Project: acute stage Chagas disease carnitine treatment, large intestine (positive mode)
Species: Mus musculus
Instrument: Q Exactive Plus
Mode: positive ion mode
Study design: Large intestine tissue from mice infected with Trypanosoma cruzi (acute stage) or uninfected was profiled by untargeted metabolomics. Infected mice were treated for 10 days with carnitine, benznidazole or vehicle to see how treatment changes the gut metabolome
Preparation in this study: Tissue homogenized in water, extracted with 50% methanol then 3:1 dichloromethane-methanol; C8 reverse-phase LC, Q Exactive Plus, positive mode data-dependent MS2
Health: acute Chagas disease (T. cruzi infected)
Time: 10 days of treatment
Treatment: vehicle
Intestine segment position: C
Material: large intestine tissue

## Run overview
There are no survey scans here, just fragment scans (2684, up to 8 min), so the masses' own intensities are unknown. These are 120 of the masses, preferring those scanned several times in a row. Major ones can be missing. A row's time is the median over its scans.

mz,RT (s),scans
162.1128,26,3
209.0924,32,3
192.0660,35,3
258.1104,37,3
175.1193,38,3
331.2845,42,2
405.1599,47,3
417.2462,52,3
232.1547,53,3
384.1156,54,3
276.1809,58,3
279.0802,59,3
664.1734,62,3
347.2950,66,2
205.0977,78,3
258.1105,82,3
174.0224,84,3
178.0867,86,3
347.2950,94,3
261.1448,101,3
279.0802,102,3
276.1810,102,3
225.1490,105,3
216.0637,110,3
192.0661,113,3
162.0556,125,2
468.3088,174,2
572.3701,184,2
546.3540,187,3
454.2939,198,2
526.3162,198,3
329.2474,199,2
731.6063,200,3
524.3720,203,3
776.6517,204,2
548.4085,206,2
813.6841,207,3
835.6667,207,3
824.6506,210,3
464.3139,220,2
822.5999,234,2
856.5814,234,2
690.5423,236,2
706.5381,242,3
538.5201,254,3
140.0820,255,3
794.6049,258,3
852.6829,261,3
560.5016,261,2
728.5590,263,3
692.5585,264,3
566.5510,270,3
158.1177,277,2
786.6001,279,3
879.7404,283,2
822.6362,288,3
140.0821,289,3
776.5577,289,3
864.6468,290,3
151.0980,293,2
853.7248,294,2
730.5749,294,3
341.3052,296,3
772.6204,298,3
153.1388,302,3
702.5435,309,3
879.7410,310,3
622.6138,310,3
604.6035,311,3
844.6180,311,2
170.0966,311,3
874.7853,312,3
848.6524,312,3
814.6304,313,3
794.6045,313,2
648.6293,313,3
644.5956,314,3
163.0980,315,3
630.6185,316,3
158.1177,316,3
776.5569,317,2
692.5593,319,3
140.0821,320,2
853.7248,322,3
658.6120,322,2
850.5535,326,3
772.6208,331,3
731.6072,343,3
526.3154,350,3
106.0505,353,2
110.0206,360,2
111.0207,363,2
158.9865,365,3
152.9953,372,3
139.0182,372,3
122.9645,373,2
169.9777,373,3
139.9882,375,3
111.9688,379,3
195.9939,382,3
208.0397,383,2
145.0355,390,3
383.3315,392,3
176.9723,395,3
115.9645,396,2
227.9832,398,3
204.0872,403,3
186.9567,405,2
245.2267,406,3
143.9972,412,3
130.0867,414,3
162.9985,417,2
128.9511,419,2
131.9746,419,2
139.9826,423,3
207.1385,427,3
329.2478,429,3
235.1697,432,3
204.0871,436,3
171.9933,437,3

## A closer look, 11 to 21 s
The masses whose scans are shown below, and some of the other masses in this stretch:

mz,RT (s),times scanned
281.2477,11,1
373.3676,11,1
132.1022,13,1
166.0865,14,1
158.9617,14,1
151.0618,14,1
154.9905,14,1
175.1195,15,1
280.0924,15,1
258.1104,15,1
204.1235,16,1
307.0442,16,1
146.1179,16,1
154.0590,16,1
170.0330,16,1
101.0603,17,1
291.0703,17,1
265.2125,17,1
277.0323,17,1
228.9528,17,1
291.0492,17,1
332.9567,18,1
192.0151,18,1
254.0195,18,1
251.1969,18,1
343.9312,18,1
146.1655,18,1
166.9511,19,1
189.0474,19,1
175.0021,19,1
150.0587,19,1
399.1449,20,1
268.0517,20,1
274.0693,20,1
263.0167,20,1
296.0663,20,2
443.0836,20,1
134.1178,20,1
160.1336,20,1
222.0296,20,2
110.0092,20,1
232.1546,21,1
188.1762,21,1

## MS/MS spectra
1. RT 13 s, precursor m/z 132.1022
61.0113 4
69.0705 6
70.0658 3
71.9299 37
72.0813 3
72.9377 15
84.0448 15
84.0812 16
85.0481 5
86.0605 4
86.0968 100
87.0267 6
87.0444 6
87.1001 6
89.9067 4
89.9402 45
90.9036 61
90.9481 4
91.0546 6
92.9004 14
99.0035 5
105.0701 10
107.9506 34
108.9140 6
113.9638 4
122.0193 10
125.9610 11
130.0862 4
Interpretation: Precursor loses CH2O2 to 86.0968. Likely formula C6H13NO2 ([M+H]+, ion C6H14NO2+). Some main peaks are unassigned, so the spectrum may be mixed.

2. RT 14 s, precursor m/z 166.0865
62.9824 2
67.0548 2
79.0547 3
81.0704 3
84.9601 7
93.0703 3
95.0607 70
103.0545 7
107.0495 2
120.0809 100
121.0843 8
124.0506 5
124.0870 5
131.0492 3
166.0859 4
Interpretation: Precursor loses CH2O2 to 120.0809. Likely formula C9H11NO2 ([M+H]+, ion C9H12NO2+).
Structure candidates for C9H11NO2 [M+H]+, most likely first: Phenylalanine, NC(Cc1ccccc1)C(=O)O: 0.14 | 2-amino-2-cyclohepta-2,4,6-trien-1-ylacetic acid, NC(C(=O)O)C1C=CC=CC=C1: 0.04 | not listed: 0.82

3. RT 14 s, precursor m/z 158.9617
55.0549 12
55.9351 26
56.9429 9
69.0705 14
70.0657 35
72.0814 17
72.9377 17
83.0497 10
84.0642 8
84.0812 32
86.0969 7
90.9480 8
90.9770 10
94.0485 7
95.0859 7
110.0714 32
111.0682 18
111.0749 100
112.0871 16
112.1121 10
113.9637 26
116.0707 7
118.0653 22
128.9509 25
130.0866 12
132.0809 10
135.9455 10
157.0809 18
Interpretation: Reads as salt cluster ion. This scan alone may not settle the call.

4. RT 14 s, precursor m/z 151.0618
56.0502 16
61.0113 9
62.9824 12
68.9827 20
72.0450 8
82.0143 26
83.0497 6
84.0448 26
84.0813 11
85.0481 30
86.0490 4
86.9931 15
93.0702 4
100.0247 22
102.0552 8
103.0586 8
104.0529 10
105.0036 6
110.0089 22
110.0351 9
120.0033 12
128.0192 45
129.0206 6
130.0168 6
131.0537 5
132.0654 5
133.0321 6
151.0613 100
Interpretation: Ion formula probably C6H7N4O+. This scan alone may not settle the call. Some main peaks are unassigned, so the spectrum may be mixed.

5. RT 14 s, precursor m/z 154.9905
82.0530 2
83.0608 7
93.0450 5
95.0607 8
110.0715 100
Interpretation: Likely iron adduct ion: FeC4H7N2O+. This scan alone may not settle the call.

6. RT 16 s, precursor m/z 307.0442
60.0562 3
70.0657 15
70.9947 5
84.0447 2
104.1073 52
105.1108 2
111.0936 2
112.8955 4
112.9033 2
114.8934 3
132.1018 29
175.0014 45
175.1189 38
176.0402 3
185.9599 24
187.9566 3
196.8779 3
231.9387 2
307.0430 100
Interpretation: Precursor loses C5H8O4 to 175.0014. Ion formula probably C10H12KN4O5+. Another ion of the same compound would help confirm this.

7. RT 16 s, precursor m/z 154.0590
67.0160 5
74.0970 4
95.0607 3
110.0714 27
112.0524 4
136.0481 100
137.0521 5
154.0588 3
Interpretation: Precursor loses H2O to 136.0481. [M+Na]+ of C4H9N3O2, probably Creatine, CN(CC(=O)O)C(=N)N. Another ion of the same compound would help confirm this.

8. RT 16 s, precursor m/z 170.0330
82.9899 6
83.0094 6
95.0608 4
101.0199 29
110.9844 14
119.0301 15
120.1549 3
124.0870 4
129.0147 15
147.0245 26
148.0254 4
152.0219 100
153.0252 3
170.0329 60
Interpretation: Elutes with scan 7, and the two masses fit one molecule, C4H9N3O2, as [M+Na]+ there and [M+K]+ here. Precursor loses H2O to 152.0219. [M+K]+ of C4H9N3O2, probably Creatine, CN(CC(=O)O)C(=N)N. Another ion of the same compound would help confirm this.

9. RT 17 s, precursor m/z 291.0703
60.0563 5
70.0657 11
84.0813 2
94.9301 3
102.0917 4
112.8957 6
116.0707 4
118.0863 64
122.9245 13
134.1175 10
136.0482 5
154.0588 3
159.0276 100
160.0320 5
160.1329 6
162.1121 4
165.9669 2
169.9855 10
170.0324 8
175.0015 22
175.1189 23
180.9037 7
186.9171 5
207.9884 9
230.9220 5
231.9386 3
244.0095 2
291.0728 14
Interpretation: Precursor loses C5H8O4 to 159.0276. [M+Na]+ of C10H12N4O5, probably Inosine, O=c1nc[nH]c2c1ncn2C1OC(CO)C(O)C1O. Likely class: Purine nucleosides. This scan alone may not settle the call.
Structure candidates for C10H12N4O5 [M+Na]+, most likely first: Inosine, O=c1nc[nH]c2c1ncn2C1OC(CO)C(O)C1O: 0.80 | not listed: 0.20

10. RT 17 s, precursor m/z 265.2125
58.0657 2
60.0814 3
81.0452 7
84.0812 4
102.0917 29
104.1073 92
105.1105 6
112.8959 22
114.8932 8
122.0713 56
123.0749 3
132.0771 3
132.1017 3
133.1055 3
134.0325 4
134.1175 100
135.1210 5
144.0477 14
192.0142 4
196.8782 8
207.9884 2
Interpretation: Small ions: 134.1175 C6H16NO2+, 122.0713 C6H8N3+, 104.1073 C5H14NO+, 102.0917 C5H12NO+. Possible markers: 104.1073 (choline). No formula scored well. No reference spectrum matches.

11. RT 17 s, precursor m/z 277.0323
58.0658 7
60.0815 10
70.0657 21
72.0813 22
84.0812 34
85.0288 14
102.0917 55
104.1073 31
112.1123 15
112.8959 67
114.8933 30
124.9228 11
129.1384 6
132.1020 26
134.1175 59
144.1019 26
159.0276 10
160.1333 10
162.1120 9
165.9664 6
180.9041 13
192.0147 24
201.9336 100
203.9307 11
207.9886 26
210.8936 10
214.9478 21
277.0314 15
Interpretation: Small ions: 85.0288 C4H5O2+, 72.0813 C4H10N+, 70.0657 C4H8N+, 60.0815 C3H10N+, 58.0658 C3H8N+. Possible markers: 70.0657 (proline immonium). No formula scored well. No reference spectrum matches.

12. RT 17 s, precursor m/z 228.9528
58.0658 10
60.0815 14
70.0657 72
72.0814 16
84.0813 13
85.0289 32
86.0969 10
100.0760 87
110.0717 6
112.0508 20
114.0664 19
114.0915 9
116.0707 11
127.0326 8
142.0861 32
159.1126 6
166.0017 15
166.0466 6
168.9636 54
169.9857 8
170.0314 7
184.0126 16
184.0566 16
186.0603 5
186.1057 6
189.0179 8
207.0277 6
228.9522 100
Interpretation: No formula scored well. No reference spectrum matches.

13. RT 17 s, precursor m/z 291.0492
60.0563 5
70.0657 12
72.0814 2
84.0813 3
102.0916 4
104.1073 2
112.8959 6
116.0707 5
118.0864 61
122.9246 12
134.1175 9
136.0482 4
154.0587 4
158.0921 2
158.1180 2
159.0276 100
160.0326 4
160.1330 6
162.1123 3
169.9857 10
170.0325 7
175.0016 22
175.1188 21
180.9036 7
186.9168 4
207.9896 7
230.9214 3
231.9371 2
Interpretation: Small ions: 70.0657 C4H8N+. No formula scored well. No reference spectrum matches.

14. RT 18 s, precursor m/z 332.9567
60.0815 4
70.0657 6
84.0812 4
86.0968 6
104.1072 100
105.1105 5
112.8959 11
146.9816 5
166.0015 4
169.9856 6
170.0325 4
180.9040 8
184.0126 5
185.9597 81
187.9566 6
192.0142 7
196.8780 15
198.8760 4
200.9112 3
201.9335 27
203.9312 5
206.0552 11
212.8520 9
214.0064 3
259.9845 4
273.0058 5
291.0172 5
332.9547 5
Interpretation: Small ions: 104.1072 C5H14NO+, 86.0968 C5H12N+, 70.0657 C4H8N+. Possible markers: 104.1072 (choline). No formula scored well. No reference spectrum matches.

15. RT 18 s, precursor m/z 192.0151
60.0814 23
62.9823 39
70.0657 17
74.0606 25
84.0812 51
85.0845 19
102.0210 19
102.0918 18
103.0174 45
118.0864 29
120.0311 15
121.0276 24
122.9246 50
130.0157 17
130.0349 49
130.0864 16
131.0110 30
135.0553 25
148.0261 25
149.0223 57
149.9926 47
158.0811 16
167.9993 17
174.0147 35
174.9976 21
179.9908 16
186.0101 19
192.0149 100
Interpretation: Precursor loses CO2 to 148.0261. No formula scored well. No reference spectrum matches.

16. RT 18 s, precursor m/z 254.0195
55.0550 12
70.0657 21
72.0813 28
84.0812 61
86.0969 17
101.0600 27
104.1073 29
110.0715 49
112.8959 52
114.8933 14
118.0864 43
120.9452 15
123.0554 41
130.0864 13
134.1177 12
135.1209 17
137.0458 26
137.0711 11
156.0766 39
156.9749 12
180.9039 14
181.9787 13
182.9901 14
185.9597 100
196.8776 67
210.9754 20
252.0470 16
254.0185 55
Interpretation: No formula scored well. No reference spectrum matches.

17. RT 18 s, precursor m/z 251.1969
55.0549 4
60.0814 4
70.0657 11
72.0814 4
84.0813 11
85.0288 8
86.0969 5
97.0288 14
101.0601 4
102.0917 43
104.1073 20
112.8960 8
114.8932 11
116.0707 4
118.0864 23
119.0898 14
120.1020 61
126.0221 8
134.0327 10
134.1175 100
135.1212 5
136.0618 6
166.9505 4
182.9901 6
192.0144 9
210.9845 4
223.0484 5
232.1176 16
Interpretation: Ion formula C11H27N2O4+; adduct and structure open. This scan alone may not settle the call.
Structure candidates for C11H23NO4 [M+NH4]+, most likely first: tert-butyl N,N-bis(2-methoxyethyl)carbamate, COCCN(CCOC)C(=O)OC(C)(C)C: 0.25 | not listed: 0.75

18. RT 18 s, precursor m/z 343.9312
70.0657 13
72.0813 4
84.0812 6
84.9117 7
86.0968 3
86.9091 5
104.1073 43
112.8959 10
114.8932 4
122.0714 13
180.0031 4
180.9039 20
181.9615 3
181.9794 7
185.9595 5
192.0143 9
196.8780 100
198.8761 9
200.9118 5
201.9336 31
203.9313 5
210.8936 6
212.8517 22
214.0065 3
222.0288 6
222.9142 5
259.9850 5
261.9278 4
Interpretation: Small ions: 122.0714 C6H8N3+, 104.1073 C5H14NO+, 84.0812 C5H10N+, 70.0657 C4H8N+. Possible markers: 104.1073 (choline). No formula scored well. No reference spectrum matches.

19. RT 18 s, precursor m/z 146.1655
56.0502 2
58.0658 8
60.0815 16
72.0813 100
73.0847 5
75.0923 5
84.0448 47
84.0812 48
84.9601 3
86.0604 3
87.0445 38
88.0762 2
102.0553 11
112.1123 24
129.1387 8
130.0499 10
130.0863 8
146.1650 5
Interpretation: [M+H]+ of C7H19N3: spermidine, NCCCCNCCCN. Some main peaks are unassigned, so the spectrum may be mixed.

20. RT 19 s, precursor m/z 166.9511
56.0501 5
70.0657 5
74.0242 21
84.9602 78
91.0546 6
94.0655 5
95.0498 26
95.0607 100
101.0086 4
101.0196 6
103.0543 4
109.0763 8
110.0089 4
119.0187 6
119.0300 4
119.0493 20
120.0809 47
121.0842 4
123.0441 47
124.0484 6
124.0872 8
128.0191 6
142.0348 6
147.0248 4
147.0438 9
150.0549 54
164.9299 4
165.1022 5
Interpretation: No formula scored well. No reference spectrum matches.

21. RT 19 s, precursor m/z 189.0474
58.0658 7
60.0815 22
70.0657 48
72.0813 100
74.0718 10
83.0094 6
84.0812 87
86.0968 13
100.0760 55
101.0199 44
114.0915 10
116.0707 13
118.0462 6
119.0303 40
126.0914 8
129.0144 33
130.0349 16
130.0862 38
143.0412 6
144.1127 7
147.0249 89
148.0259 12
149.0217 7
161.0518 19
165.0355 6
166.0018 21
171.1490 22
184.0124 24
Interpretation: Precursor loses CO to 161.0518. Small ions: 116.0707 C5H10NO2+. No formula scored well. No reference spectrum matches.

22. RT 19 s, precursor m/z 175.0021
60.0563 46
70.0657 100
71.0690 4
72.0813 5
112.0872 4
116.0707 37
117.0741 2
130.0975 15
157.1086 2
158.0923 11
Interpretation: No formula scored well. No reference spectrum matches.

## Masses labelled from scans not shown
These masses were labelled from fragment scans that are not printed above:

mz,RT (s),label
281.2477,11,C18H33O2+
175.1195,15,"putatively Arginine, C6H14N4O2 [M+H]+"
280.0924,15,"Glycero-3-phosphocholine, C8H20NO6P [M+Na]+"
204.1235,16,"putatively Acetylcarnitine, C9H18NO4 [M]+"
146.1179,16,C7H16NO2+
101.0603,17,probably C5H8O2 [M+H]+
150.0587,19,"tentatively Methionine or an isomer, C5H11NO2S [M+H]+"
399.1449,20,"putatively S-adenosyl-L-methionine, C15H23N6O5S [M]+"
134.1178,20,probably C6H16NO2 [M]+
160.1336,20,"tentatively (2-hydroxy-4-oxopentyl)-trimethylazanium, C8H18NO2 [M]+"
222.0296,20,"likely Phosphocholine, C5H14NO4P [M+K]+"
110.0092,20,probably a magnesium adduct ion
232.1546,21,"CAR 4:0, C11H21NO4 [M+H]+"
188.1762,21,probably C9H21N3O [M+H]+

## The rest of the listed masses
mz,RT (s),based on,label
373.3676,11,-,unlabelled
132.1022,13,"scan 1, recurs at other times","probably C6H13NO2 [M+H]+ (the spectrum may be mixed) (perhaps background, or a peak's tail)"
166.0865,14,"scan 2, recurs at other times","probably C9H11NO2 [M+H]+ (perhaps background, or a peak's tail)"
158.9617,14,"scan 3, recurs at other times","probably a salt cluster ion (perhaps background, or a peak's tail)"
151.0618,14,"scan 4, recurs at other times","tentatively C6H7N4O+ (the spectrum may be mixed) (perhaps background, or a peak's tail)"
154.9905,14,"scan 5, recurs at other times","probably an iron adduct ion (perhaps background, or a peak's tail)"
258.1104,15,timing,probably [M+H]+ of the molecule that gives 280.0924 (Glycero-3-phosphocholine)
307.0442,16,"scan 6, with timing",probably [M+K]+ of the molecule that gives 291.0703 (likely Inosine)
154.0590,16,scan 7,"likely Creatine, C4H9N3O2 [M+Na]+"
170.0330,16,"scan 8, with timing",probably [M+K]+ of the molecule that gives 154.0590 (likely Creatine)
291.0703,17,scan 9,"likely Inosine, C10H12N4O5 [M+Na]+"
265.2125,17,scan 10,unlabelled
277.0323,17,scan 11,unlabelled
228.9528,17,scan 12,unlabelled
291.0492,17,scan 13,unlabelled
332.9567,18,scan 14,unlabelled
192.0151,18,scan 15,unlabelled
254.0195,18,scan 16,unlabelled
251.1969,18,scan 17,probably C11H27N2O4+
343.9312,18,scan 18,unlabelled
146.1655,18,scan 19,"likely spermidine, C7H19N3 [M+H]+ (the spectrum may be mixed)"
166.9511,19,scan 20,unlabelled
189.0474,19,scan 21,unlabelled
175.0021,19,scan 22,unlabelled
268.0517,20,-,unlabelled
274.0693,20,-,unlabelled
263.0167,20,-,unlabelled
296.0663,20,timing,probably [M+K]+ of the molecule that gives 280.0924 (Glycero-3-phosphocholine)
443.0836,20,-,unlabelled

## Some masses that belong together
- At 15 s, 3 masses probably come from one molecule, Glycero-3-phosphocholine (C8H20NO6P): 280.0924 [M+Na]+, 258.1104 [M+H]+ and 296.0663 [M+K]+.
- At 16 s, 2 masses probably come from one molecule, likely Creatine (C4H9N3O2): 154.0590 [M+Na]+ and 170.0330 [M+K]+.
- At 17 s, 2 masses probably come from one molecule, likely Inosine (C10H12N4O5): 291.0703 [M+Na]+ and 307.0442 [M+K]+.